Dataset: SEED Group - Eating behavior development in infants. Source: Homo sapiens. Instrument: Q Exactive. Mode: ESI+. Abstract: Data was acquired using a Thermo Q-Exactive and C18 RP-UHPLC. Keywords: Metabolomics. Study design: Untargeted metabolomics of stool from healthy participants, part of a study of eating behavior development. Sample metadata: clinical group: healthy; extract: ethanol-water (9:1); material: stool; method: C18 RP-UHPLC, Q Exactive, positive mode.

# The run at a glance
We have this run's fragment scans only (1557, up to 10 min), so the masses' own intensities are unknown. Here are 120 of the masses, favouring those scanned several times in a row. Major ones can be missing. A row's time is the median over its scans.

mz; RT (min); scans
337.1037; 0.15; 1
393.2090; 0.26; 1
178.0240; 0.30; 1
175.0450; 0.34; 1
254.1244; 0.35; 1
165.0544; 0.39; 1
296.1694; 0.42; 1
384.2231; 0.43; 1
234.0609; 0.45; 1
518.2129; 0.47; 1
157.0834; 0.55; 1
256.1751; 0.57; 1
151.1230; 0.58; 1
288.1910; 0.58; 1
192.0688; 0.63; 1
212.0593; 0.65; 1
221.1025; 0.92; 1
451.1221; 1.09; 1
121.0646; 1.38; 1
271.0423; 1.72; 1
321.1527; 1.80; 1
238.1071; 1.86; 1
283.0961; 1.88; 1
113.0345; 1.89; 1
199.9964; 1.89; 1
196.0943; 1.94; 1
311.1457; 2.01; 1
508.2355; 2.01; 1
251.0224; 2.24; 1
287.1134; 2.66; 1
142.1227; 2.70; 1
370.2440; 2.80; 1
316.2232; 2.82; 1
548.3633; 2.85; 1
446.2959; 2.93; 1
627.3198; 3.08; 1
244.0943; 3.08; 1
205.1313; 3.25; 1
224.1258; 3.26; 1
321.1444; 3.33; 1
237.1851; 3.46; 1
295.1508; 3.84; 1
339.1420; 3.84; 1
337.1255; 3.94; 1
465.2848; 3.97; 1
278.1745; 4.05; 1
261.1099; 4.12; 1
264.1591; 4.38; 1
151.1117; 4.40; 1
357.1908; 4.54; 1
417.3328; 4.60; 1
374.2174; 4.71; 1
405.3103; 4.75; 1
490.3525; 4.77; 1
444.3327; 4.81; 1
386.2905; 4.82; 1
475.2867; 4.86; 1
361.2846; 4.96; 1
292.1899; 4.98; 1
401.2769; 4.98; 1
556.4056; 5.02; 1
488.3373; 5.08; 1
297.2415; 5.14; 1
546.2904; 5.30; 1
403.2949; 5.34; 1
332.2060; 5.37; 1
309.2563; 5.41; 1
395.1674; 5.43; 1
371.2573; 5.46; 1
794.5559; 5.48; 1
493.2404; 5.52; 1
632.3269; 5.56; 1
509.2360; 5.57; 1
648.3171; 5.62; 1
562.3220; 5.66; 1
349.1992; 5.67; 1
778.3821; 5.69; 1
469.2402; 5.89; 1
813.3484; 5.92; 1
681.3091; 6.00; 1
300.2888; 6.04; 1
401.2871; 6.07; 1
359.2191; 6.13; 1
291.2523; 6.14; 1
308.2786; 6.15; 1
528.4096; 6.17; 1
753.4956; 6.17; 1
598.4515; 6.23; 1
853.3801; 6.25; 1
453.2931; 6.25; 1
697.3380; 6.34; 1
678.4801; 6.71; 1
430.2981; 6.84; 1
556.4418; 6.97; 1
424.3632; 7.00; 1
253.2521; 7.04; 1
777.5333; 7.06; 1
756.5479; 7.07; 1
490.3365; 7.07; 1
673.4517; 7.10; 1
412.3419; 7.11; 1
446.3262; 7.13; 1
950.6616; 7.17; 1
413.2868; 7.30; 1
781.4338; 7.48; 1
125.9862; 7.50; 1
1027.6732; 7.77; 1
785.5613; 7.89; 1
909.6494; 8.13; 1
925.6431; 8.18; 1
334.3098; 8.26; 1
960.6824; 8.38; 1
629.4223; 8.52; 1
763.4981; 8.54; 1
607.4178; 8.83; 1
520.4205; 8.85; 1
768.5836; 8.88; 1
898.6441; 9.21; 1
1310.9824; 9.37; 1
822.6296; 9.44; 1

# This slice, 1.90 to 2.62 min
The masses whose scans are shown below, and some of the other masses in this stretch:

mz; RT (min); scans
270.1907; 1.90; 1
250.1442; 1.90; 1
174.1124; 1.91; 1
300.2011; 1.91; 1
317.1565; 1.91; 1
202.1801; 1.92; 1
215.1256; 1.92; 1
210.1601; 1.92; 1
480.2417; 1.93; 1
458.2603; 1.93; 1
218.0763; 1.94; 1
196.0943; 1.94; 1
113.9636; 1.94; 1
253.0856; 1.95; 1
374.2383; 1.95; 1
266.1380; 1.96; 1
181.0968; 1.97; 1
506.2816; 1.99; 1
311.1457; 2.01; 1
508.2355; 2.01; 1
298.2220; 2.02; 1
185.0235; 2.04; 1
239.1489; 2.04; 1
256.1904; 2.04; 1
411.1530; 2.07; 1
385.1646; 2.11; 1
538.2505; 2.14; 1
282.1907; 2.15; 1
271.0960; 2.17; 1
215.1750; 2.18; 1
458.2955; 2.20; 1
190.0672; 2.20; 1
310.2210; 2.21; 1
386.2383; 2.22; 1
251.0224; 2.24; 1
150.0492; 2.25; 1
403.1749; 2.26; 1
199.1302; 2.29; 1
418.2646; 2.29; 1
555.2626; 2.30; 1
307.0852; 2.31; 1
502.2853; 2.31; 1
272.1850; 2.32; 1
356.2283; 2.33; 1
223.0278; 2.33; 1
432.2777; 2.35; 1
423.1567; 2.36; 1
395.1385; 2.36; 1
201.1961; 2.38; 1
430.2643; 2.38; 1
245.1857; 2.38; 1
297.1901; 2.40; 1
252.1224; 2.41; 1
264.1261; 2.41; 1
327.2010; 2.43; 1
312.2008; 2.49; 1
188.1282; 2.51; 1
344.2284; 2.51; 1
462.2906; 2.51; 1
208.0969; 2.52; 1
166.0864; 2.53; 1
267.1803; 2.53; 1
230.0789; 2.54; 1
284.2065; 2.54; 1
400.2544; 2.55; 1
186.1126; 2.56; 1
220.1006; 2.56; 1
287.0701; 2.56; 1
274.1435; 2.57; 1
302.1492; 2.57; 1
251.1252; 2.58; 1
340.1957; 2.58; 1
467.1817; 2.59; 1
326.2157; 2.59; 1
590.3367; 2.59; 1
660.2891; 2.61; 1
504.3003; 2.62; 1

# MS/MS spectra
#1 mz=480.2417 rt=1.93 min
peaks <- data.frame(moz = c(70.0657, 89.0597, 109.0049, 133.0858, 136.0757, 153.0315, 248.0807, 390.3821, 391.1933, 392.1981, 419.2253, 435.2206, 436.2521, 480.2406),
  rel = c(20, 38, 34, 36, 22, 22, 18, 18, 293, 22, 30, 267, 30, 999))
C19H39NNaO11+; most likely C19H39NO11 as [M+Na]+. No structure assigned. Another ion of the same compound would help confirm this. (p = 0.73).
Peak formulas, by exact mass: 70.0657 C4H8N+; 89.0597 C4H9O2+; 136.0757 C8H10NO+; 391.1933 C16H32NaO9+ (loss of C3H7NO2); 419.2253 C18H36NaO9+ (loss of CH3NO2); 435.2206 C18H36NaO10+ (loss of CH3NO); 436.2521 C18H39NNaO9+ (loss of CO2); 480.2406 precursor

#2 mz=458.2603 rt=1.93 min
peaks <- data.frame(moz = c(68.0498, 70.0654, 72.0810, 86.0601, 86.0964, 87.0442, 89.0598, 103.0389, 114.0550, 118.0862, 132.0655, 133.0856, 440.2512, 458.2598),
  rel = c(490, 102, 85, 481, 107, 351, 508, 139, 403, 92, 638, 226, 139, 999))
Comes out with scan 1, and together they fit one molecule, C19H39NO11, as [M+Na]+ there and [M+H]+ here. So this ion is probably C19H40NO11+.
Peak formulas, by exact mass: 68.0498 C4H6N+; 70.0654 C4H8N+; 72.0810 C4H10N+; 86.0601 C4H8NO+; 86.0964 C5H12N+; 87.0442 C4H7O2+; 89.0598 C4H9O2+; 103.0389 C4H7O3+; 114.0550 C5H8NO2+; 118.0862 C5H12NO2+; 132.0655 C5H10NO3+; 440.2512 C19H38NO10+ (loss of H2O); 458.2598 precursor

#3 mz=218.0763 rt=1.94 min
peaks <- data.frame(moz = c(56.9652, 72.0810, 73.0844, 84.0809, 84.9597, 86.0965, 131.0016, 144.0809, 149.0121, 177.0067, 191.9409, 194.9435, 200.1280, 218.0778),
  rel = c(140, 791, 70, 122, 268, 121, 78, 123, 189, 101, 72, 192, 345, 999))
Low-mass fragments fit 144.0809 C10H10N+.

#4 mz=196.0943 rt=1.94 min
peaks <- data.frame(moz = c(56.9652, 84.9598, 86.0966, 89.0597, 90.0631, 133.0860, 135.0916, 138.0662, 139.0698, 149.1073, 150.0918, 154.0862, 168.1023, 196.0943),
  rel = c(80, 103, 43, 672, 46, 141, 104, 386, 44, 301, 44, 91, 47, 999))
Composition C8H15NNaO3+; not identified further. Another ion of the same compound would help confirm this.

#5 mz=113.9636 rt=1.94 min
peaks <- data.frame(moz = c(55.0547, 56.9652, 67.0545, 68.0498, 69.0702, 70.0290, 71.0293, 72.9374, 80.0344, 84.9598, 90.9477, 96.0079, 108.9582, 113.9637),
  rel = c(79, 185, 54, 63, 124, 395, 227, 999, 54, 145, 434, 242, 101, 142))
Reads as iron adduct ion (FeC2H4NO+). (p = 0.97)

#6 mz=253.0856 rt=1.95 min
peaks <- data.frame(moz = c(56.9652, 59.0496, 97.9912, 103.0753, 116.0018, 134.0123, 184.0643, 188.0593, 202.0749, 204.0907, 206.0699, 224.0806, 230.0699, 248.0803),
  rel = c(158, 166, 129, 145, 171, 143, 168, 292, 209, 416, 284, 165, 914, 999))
Reads as calcium adduct ion (CaC10H17N2O3+). (p = 0.66)

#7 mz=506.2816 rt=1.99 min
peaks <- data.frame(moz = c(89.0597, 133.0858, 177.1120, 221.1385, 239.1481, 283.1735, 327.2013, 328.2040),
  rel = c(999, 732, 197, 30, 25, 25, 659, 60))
C20H44NO13+; most likely C20H40O13 as [M+NH4]+. No structure assigned. (p = 0.96).
Chance of each structure for C20H40O13 [M+NH4]+: OCCOCCOCCOCCOCCOCCOCCOC1OC(CO)C(O)C(O)C1O (in silico) (0.20); other (0.80)
Peak formulas, by exact mass: 89.0597 C4H9O2+; 177.1120 C8H17O4+; 327.2013 C14H31O8+ (loss of C6H13NO5)

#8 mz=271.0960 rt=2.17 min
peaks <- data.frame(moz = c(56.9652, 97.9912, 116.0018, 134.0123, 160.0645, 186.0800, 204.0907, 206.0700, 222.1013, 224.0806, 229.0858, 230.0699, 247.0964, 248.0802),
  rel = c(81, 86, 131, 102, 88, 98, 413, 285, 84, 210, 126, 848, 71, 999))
Reads as calcium adduct ion (CaC10H19N2O4+). (p = 0.57)

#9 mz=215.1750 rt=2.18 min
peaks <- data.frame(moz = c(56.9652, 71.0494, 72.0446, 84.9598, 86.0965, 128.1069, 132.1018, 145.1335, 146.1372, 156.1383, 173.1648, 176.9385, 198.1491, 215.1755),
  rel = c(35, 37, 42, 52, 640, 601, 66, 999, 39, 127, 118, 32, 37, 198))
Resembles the [M+H]+ spectrum of a known compound (CCC(=O)NCCCCCNC(C)=O, m/z 201.1598); the precursor differs by +CH2. Likely C11H22N2O2, observed as [M+H]+. Suggests one more CH2 (methylated form or homolog).
Peak formulas, by exact mass: 71.0494 C4H7O+ (loss of C7H16N2O); 72.0446 C3H6NO+ (loss of C8H17NO); 86.0965 C5H12N+ (loss of C6H11NO2); 128.1069 C7H14NO+ (loss of C4H9NO); 145.1335 C7H17N2O+ (loss of C4H6O); 156.1383 C9H18NO+ (loss of C2H5NO); 173.1648 C9H21N2O+ (loss of C2H2O); 198.1491 C11H20NO2+ (loss of NH3); 215.1755 precursor

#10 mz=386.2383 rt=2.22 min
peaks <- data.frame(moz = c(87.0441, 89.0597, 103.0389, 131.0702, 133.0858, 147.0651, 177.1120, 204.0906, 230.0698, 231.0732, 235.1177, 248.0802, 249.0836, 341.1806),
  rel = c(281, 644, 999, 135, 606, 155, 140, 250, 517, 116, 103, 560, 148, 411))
C16H36NO9+; most likely C16H32O9 as [M+NH4]+. No structure assigned. (p = 0.92).
Chance of each structure for C16H32O9 [M+NH4]+: CCOC(=O)COCCOCCOCCOCCOCCOCCO (0.14); other (0.86)
Peak formulas, by exact mass: 87.0441 C4H7O2+; 89.0597 C4H9O2+; 103.0389 C4H7O3+; 131.0702 C6H11O3+; 147.0651 C6H11O4+; 177.1120 C8H17O4+; 341.1806 C14H29O9+ (loss of C2H7N)

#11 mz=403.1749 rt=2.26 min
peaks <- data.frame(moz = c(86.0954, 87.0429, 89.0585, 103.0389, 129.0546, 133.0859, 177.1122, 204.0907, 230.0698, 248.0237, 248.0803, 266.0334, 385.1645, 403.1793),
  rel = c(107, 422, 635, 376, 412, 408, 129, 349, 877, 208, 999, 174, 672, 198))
Mass differences fit H2O to 385.1645. Low-mass fragments fit 129.0546 C6H9O3+, 103.0389 C4H7O3+.

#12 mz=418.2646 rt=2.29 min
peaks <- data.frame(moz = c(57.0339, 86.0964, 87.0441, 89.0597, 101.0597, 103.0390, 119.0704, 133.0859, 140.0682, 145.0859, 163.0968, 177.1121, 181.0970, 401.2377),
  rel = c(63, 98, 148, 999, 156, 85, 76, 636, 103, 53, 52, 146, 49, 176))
C17H40NO10+; most likely C17H36O10 as [M+NH4]+. No structure assigned. (p = 0.96). Likely class: Glycerolipids.
Chance of each structure for C17H36O10 [M+NH4]+: OCCOCCOCCOCCOCCOCC(O)COCCOCCO (in silico) (0.08); OCCOCCOCCOCCOCC(O)COCCOCCOCCO (in silico) (0.07); other (0.85)
Peak formulas, by exact mass: 57.0339 C3H5O+; 87.0441 C4H7O2+; 89.0597 C4H9O2+; 101.0597 C5H9O2+; 103.0390 C4H7O3+; 119.0704 C5H11O3+; 145.0859 C7H13O3+; 163.0968 C7H15O4+; 177.1121 C8H17O4+; 401.2377 C17H37O10+ (loss of NH3)

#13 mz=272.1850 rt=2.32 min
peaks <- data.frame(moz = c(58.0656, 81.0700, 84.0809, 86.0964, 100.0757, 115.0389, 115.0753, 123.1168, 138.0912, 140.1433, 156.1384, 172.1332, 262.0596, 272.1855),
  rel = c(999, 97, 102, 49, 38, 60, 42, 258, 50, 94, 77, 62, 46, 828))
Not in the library, but it fragments like 2,2,6,6-Tetramethyl-4-piperidinyl methacrylate (C=C(C)C(=O)OC1CC(C)(C)NC(C)(C)C1) offset by +46.0055 = +CH2O2. Likely C14H25NO4, observed as [M+H]+. The scaffold is a hypothesis.
Peak formulas, by exact mass: 58.0656 C3H8N+; 81.0700 C6H9+ (loss of C8H17NO4); 84.0809 C5H10N+ (loss of C9H16O4); 115.0389 C5H7O3+ (loss of C9H19NO); 115.0753 C6H11O2+ (loss of C8H15NO2); 123.1168 C9H15+ (loss of C5H11NO4); 140.1433 C9H18N+ (loss of C5H8O4); 272.1855 precursor

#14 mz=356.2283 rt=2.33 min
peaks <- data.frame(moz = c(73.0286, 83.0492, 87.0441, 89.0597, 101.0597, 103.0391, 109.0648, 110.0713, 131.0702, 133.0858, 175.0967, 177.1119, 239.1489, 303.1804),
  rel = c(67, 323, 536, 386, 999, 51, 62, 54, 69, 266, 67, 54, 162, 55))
C15H34NO8+; most likely C15H30O8 as [M+NH4]+. No structure assigned. (p = 0.96).
Peak formulas, by exact mass: 73.0286 C3H5O2+; 83.0492 C5H7O+; 87.0441 C4H7O2+; 89.0597 C4H9O2+; 101.0597 C5H9O2+; 103.0391 C4H7O3+; 109.0648 C7H9O+; 131.0702 C6H11O3+; 175.0967 C8H15O4+; 177.1119 C8H17O4+ (loss of C7H17NO4); 239.1489 C10H23O6+ (loss of C5H11NO2); 303.1804 C15H27O6+ (loss of 2 H2O + NH3)

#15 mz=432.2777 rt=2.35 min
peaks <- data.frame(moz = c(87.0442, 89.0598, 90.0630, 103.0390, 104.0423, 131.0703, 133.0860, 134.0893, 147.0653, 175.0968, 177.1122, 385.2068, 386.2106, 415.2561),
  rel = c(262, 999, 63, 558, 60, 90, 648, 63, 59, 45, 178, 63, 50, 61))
Likely Nonaethylene glycol, OCCOCCOCCOCCOCCOCCOCCOCCOCCO (C18H38O10, [M+NH4]+). (p = 0.83). Likely class: Organooxygen compounds.
Chance of each structure for C18H38O10 [M+NH4]+: Nonaethylene glycol, OCCOCCOCCOCCOCCOCCOCCOCCOCCO (0.83); other (0.17)
Peak formulas, by exact mass: 87.0442 C4H7O2+; 89.0598 C4H9O2+ (piece *CCOCCO); 103.0390 C4H7O3+; 131.0703 C6H11O3+; 147.0653 C6H11O4+; 175.0968 C8H15O4+; 177.1122 C8H17O4+ (piece *CCOCCOCCOCCO)

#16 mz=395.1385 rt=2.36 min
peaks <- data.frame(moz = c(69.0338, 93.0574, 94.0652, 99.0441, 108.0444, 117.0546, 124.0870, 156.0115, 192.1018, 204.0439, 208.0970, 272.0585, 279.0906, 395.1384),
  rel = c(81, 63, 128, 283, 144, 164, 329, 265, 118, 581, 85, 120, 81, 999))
C17H23N4O5S+; most likely C17H22N4O5S as [M+H]+. No structure assigned. (p = 0.92). Likely class: Benzene and substituted derivatives.
Chance of each structure for C17H22N4O5S [M+H]+: Cc1cc(C)nc(NS(=O)(=O)c2ccc(NC3CC(O)C(CO)O3)cc2)n1 (in silico) (0.17); other (0.83)
Peak formulas, by exact mass: 69.0338 C4H5O+; 93.0574 C6H7N+•; 94.0652 C6H8N+; 99.0441 C5H7O2+; 108.0444 C6H6NO+; 117.0546 C5H9O3+; 124.0870 C6H10N3+; 156.0115 C6H6NO2S+; 192.1018 C11H14NO2+; 208.0970 C11H14NO3+ (loss of C6H9N3O2S); 272.0585 C11H14NO5S+ (loss of C6H9N3); 279.0906 C12H15N4O2S+ (loss of C5H8O3); 395.1384 precursor

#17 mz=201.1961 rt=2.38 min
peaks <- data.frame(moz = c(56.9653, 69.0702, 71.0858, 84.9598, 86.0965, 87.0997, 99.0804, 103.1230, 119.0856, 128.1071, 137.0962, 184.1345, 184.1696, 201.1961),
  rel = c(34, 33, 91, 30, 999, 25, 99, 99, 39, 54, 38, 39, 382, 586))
[M+H]+ of C11H24N2O; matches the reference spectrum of CCCCCC(=O)NCCCCCN.
Peak formulas, by exact mass: 69.0702 C5H9+ (loss of C6H16N2O); 71.0858 C5H11+ (piece *CCCCC); 86.0965 C5H12N+ (piece *CCCCCN); 99.0804 C6H11O+ (piece *C(=O)CCCCC); 103.1230 C5H15N2+ (piece *NCCCCCN); 128.1071 C7H14NO+ (piece *CNC(=O)CCCCC); 184.1696 C11H22NO+ (loss of NH3); 201.1961 precursor

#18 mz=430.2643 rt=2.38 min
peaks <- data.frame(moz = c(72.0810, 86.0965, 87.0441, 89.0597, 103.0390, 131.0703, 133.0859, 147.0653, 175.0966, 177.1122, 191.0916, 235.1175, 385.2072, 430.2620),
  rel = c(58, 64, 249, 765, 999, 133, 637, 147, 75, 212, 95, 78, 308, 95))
C18H40NO10+; most likely C18H36O10 as [M+NH4]+. No structure assigned. (p = 0.94).
Chance of each structure for C18H36O10 [M+NH4]+: CCOC(=O)COCCOCCOCCOCCOCCOCCOCCO (0.35); COC(=O)CCOCCOCCOCCOCCOCCOCCOCCO (0.13); other (0.52)
Peak formulas, by exact mass: 87.0441 C4H7O2+; 89.0597 C4H9O2+; 103.0390 C4H7O3+; 131.0703 C6H11O3+; 147.0653 C6H11O4+; 175.0966 C8H15O4+; 177.1122 C8H17O4+; 191.0916 C8H15O5+; 235.1175 C10H19O6+; 385.2072 C16H33O10+ (loss of C2H7N); 430.2620 precursor

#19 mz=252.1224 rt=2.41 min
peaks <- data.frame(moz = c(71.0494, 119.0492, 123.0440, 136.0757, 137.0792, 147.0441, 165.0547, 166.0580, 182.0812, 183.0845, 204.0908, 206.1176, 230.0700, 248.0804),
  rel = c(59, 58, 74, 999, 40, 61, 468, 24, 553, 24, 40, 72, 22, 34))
Putatively Tyr-C4:0 (C13H17NO4, [M+H]+): c1cc(O)ccc1CC(NC(=O)CCC)C(=O)O.
Peak formulas, by exact mass: 71.0494 C4H7O+ (piece *C(=O)CCC); 119.0492 C8H7O+ (loss of C5H11NO3); 123.0440 C7H7O2+ (loss of C6H11NO2); 136.0757 C8H10NO+ tyrosine immonium; 147.0441 C9H7O2+ (loss of C4H11NO2); 165.0547 C9H9O3+ (piece *C(Cc1ccc(O)cc1)C(=O)O); 182.0812 C9H12NO3+ (piece *NC(Cc1ccc(O)cc1)C(=O)O); 206.1176 C12H16NO2+ (loss of CH2O2)

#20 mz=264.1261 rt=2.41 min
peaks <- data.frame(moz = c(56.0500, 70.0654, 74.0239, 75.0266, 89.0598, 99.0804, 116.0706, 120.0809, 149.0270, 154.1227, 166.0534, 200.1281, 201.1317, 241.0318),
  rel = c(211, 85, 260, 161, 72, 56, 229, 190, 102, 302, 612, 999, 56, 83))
C11H22NO4S+; most likely C11H21NO4S as [M+H]+. No structure assigned. (p = 0.97). Likely class: Carboxylic acids and derivatives.
Peak formulas, by exact mass: 56.0500 C3H6N+; 70.0654 C4H8N+ (loss of C7H14O4S); 74.0239 C2H4NO2+ (loss of C9H18O2S); 75.0266 C3H7S+ (loss of C8H15NO4); 89.0598 C4H9O2+ (loss of C7H13NO2S); 99.0804 C6H11O+ (loss of C5H11NO3S); 116.0706 C5H10NO2+ (loss of C6H12O2S); 120.0809 C8H10N+; 149.0270 C5H9O3S+ (loss of C6H13NO); 154.1227 C9H16NO+ (loss of C2H6O3S); 166.0534 C5H12NO3S+ (loss of C6H10O); 200.1281 C10H18NO3+ (loss of CH4OS)

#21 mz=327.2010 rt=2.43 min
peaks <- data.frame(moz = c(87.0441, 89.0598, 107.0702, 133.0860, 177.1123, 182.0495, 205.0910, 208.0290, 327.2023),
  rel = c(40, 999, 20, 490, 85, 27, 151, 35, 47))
[M+H]+ of C14H30O8: heptaethylene glycol, OCCOCCOCCOCCOCCOCCOCCO. (p = 0.96). Likely class: Organooxygen compounds.
Chance of each structure for C14H30O8 [M+H]+: heptaethylene glycol, OCCOCCOCCOCCOCCOCCOCCO (0.96); other (0.04)
Peak formulas, by exact mass: 89.0598 C4H9O2+ (piece *CCOCCO); 177.1123 C8H17O4+ (piece *CCOCCOCCOCCO); 327.2023 precursor

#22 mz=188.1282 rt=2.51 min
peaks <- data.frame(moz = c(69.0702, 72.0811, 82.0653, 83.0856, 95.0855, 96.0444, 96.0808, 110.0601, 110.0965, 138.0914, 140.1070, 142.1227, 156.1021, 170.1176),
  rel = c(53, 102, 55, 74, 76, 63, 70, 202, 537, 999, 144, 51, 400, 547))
C9H18NO3+; most likely C9H17NO3 as [M+H]+. No structure assigned. (p = 0.97).
Peak formulas, by exact mass: 69.0702 C5H9+ (loss of C4H9NO3); 72.0811 C4H10N+ (loss of C5H8O3); 82.0653 C5H8N+ (loss of C4H10O3); 83.0856 C6H11+ (loss of C3H7NO3); 95.0855 C7H11+ (loss of C2H7NO3); 96.0444 C5H6NO+; 96.0808 C6H10N+ (loss of C3H8O3); 110.0601 C6H8NO+; 110.0965 C7H12N+ (loss of C2H6O3); 138.0914 C8H12NO+; 140.1070 C8H14NO+ (loss of CH4O2); 142.1227 C8H16NO+ (loss of CH2O2); 156.1021 C8H14NO2+ (loss of CH4O); 170.1176 C9H16NO2+ (loss of H2O)

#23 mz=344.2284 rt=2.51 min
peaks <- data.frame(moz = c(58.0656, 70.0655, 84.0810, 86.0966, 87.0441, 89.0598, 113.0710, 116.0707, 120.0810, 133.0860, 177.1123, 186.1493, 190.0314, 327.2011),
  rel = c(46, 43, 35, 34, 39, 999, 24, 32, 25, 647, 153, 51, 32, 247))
[M+NH4]+ of C14H30O8: heptaethylene glycol, OCCOCCOCCOCCOCCOCCOCCO. (p = 0.95). Likely class: Organooxygen compounds.
Chance of each structure for C14H30O8 [M+NH4]+: heptaethylene glycol, OCCOCCOCCOCCOCCOCCOCCO (0.95); other (0.05)
Peak formulas, by exact mass: 89.0598 C4H9O2+ (piece *CCOCCO); 177.1123 C8H17O4+ (piece *CCOCCOCCOCCO); 186.1493 C10H20NO2+; 327.2011 C14H31O8+ (loss of NH3)

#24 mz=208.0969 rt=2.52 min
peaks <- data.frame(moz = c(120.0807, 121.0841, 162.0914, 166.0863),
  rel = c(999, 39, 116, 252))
Neutral formula C11H13NO3 ([M+H]+); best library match N-acetylphenylalanine, SMILES CC(=O)NC(Cc1ccccc1)C(=O)O.
Peak formulas, by exact mass: 120.0807 C8H10N+ phenylalanine immonium; 162.0914 C10H12NO+ (loss of CH2O2); 166.0863 C9H12NO2+ (loss of C2H2O)

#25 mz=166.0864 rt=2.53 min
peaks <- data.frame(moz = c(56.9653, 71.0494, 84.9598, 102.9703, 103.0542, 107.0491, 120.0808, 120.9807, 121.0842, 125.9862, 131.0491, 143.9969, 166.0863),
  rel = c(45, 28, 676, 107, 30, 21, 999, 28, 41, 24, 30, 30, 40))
Composition C9H12NO2+; not identified further. May be an in-source fragment. (p = 1.00).
Peak formulas, by exact mass: 120.0808 C8H10N+ (loss of CH2O2); 166.0863 precursor

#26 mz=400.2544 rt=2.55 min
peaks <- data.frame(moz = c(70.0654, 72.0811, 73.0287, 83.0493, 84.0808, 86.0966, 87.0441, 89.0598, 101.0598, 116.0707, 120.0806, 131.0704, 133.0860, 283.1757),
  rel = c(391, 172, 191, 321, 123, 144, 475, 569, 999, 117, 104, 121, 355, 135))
Composition C17H38NO9+; not identified further. (p = 0.96).
Peak formulas, by exact mass: 73.0287 C3H5O2+; 83.0493 C5H7O+; 87.0441 C4H7O2+; 89.0598 C4H9O2+; 101.0598 C5H9O2+; 131.0704 C6H11O3+; 283.1757 C12H27O7+ (loss of C5H11NO2)

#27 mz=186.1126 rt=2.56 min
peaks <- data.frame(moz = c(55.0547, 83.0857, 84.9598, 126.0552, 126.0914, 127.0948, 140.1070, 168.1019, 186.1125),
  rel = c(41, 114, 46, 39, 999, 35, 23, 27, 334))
Composition C9H16NO3+; not identified further. (p = 0.99).
Peak formulas, by exact mass: 55.0547 C4H7+ (loss of C5H9NO3); 83.0857 C6H11+ (loss of C3H5NO3); 126.0914 C7H12NO+ (loss of C2H4O2); 186.1125 precursor

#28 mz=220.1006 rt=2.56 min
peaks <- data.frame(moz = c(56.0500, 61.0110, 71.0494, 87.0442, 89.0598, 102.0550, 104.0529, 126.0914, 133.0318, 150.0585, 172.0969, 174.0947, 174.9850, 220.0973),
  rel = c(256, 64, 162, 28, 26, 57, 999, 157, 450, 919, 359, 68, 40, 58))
Putatively Met-C4:0 (C9H17NO3S, [M+H]+): CCCC(=O)NC(CCSC)C(=O)O.
Peak formulas, by exact mass: 56.0500 C3H6N+ (loss of C6H12O3S); 61.0110 C2H5S+ (loss of C7H13NO3); 71.0494 C4H7O+ (piece *C(=O)CCC); 102.0550 C4H8NO2+ (loss of C5H10OS); 104.0529 C4H10NS+ (loss of C5H8O3); 126.0914 C7H12NO+ (loss of C2H6O2S); 133.0318 C5H9O2S+ (piece *C(CCSC)C(=O)O); 150.0585 C5H12NO2S+ (piece *NC(CCSC)C(=O)O); 172.0969 C8H14NO3+ (loss of CH4S); 174.0947 C8H16NOS+ (loss of CH2O2)

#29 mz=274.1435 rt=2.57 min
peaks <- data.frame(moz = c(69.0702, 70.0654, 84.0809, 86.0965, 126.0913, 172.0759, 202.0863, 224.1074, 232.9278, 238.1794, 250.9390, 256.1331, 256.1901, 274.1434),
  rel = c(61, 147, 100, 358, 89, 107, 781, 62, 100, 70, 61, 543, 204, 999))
C16H20NO3+; most likely C16H19NO3 as [M+H]+. No structure assigned. (p = 0.77).
Chance of each structure: Edulinine, COc1c(CC(O)C(C)(C)O)c(=O)n(C)c2ccccc12 as [M+H-H2O]+ (0.14); C=C(C)C(O)Cc1c(OC)c2ccccc2n(C)c1=O as [M+H]+ (0.10); COc1c2c(nc3c(C)cccc13)OC(C(C)(C)O)C2 as [M+H]+ (in silico) (0.05); COc1c(CC2OC2(C)C)c(=O)n(C)c2ccccc12 as [M+H]+ (0.04); other (0.67)
Peak formulas, by exact mass: 69.0702 C5H9+; 70.0654 C4H8N+; 84.0809 C5H10N+ (loss of C11H10O3); 86.0965 C5H12N+ (loss of C11H8O3); 126.0913 C7H12NO+ (loss of C9H8O2); 172.0759 C11H10NO+ (loss of C5H10O2); 202.0863 C12H12NO2+ (loss of C4H8O); 224.1074 C15H14NO+; 256.1331 C16H18NO2+ (loss of H2O); 274.1434 precursor

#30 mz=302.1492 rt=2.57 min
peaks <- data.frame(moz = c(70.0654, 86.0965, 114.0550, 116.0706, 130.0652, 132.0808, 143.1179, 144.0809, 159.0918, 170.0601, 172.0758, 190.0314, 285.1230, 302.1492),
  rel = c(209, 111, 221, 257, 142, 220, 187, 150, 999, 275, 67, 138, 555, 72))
[M+H]+ of C16H19N3O3. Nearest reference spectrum trp-pro, c1ccc2c(CC(N)C(=O)N3CCCC3C(=O)O)c[nH]c2c1; the fit is partial, so an isomer is as likely.
Peak formulas, by exact mass: 132.0808 C9H10N+ (loss of C7H10N2O3); 144.0809 C10H10N+ (loss of C6H10N2O3); 159.0918 C10H11N2+ (loss of C6H9NO3); 170.0601 C11H8NO+ (loss of C5H12N2O2); 285.1230 C16H17N2O3+ (loss of NH3); 302.1492 precursor

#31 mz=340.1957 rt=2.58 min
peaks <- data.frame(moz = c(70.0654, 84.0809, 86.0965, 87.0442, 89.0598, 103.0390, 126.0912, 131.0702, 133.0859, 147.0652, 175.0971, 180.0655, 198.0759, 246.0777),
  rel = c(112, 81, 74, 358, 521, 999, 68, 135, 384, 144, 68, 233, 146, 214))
Composition C14H30NO8+; not identified further. (p = 0.99).
Peak formulas, by exact mass: 87.0442 C4H7O2+; 89.0598 C4H9O2+; 103.0390 C4H7O3+; 131.0702 C6H11O3+; 147.0652 C6H11O4+ (loss of C8H19NO4); 175.0971 C8H15O4+ (loss of C6H15NO4); 180.0655 C9H10NO3+

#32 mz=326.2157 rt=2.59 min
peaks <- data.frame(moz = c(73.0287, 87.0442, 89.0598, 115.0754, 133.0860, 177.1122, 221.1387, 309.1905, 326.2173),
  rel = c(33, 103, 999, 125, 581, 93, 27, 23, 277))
C14H32NO7+; most likely C14H28O7 as [M+NH4]+. No structure assigned. (p = 0.93).
Chance of each structure: 21-Crown-7, C1COCCOCCOCCOCCOCCOCCO1 as [M+NH4]+ (0.45); C=COCCOCCOCCOCCOCCOCCO as [M+NH4]+ (0.12); 2-methyl-1,3,6,9,12,15,18-heptaoxacycloicosane, CC1OCCOCCOCCOCCOCCOCCO1 as [M+NH4]+ (0.07); NCCOCCOCCOCCOCCOCCOCCO as [M+H]+ (0.03); other (0.33)
Peak formulas, by exact mass: 87.0442 C4H7O2+; 89.0598 C4H9O2+; 115.0754 C6H11O2+; 177.1122 C8H17O4+ (loss of C6H15NO3); 326.2173 precursor

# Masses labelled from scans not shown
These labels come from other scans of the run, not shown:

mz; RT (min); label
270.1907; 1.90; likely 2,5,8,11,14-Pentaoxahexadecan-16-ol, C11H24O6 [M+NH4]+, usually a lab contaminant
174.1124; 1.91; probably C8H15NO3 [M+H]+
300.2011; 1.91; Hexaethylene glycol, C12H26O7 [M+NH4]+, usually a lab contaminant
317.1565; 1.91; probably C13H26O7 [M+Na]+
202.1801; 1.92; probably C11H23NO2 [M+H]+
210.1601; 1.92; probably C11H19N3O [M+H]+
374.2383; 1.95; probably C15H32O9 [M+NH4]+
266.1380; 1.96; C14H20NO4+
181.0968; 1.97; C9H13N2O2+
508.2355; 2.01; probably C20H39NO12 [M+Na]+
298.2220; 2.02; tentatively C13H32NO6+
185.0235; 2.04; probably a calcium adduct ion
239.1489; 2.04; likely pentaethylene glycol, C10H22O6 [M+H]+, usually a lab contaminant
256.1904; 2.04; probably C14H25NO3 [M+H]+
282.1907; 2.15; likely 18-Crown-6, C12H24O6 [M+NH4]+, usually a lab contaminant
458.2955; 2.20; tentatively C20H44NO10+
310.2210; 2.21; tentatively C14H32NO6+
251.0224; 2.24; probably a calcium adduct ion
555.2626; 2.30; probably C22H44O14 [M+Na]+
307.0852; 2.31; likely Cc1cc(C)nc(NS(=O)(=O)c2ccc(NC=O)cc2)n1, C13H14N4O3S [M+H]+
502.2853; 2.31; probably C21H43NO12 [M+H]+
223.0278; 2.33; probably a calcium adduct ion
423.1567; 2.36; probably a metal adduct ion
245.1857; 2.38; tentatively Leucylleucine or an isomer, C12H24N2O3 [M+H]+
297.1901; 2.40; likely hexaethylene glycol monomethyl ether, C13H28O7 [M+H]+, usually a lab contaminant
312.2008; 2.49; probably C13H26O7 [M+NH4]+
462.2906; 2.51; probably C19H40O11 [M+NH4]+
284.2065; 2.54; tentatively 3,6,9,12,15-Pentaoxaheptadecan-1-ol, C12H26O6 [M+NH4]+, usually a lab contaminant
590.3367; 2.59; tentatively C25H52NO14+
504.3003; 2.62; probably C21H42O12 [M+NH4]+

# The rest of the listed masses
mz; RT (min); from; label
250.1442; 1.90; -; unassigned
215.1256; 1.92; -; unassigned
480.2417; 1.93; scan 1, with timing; probably [M+Na]+ of the molecule that gives 458.2603 (C19H39NO11)
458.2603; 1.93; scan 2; probably C19H39NO11 [M+H]+
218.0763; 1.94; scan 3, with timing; probably [M+2Na-H]+ of the molecule that gives 174.1124 (C8H15NO3)
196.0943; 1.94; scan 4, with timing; probably [M+Na]+ of the molecule that gives 174.1124 (C8H15NO3)
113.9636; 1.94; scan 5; probably an iron adduct ion
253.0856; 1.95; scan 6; probably a calcium adduct ion
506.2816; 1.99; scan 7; probably C20H40O13 [M+NH4]+
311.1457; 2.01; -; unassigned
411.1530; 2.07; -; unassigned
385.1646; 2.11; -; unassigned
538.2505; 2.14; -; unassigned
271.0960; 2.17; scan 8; probably a calcium adduct ion
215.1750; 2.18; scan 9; probably C11H22N2O2 [M+H]+
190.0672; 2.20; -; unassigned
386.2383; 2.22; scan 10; probably C16H32O9 [M+NH4]+
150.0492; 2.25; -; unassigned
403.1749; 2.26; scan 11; unassigned
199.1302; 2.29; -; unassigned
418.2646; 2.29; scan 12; probably C17H36O10 [M+NH4]+
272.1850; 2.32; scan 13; probably C14H25NO4 [M+H]+
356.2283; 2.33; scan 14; probably C15H30O8 [M+NH4]+
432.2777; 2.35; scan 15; likely Nonaethylene glycol, C18H38O10 [M+NH4]+, usually a lab contaminant
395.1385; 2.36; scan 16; probably C17H22N4O5S [M+H]+
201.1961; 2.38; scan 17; putatively CCCCCC(=O)NCCCCCN, C11H24N2O [M+H]+
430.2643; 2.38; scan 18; probably C18H36O10 [M+NH4]+
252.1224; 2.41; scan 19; putatively Tyr-C4:0, C13H17NO4 [M+H]+
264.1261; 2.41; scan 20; probably C11H21NO4S [M+H]+
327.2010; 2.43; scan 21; heptaethylene glycol, C14H30O8 [M+H]+, usually a lab contaminant
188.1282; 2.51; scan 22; probably C9H17NO3 [M+H]+
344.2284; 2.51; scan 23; heptaethylene glycol, C14H30O8 [M+NH4]+, usually a lab contaminant
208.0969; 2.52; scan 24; putatively N-acetylphenylalanine, C11H13NO3 [M+H]+
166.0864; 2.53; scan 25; C9H12NO2+
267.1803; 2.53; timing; probably [M+H]+ of the molecule that gives 284.2065 (tentatively 3,6,9,12,15-Pentaoxaheptadecan-1-ol), usually a lab contaminant
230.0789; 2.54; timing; probably [M+Na]+ of the molecule that gives 208.0969 (putatively N-acetylphenylalanine)
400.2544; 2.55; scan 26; C17H38NO9+
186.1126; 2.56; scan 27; C9H16NO3+
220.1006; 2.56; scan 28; putatively Met-C4:0, C9H17NO3S [M+H]+
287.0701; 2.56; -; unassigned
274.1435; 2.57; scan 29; probably C16H19NO3 [M+H]+
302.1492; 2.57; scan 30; tentatively trp-pro or an isomer, C16H19N3O3 [M+H]+
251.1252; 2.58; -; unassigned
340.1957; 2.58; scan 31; C14H30NO8+
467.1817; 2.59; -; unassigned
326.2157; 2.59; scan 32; probably C14H28O7 [M+NH4]+
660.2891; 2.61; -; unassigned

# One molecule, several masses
- At 1.91 min, 3 masses probably come from one molecule, C8H15NO3: 174.1124 [M+H]+, 196.0943 [M+Na]+ and 218.0763 [M+2Na-H]+.
- At 1.93 min, 2 masses probably come from one molecule, C19H39NO11: 458.2603 [M+H]+ and 480.2417 [M+Na]+.
- At 2.52 min, 2 masses probably come from one molecule, putatively N-acetylphenylalanine (C11H13NO3): 208.0969 [M+H]+ and 230.0789 [M+Na]+.
- At 2.54 min, 2 masses probably come from one molecule, tentatively 3,6,9,12,15-Pentaoxaheptadecan-1-ol (C12H26O6), usually a lab contaminant: 284.2065 [M+NH4]+ and 267.1803 [M+H]+.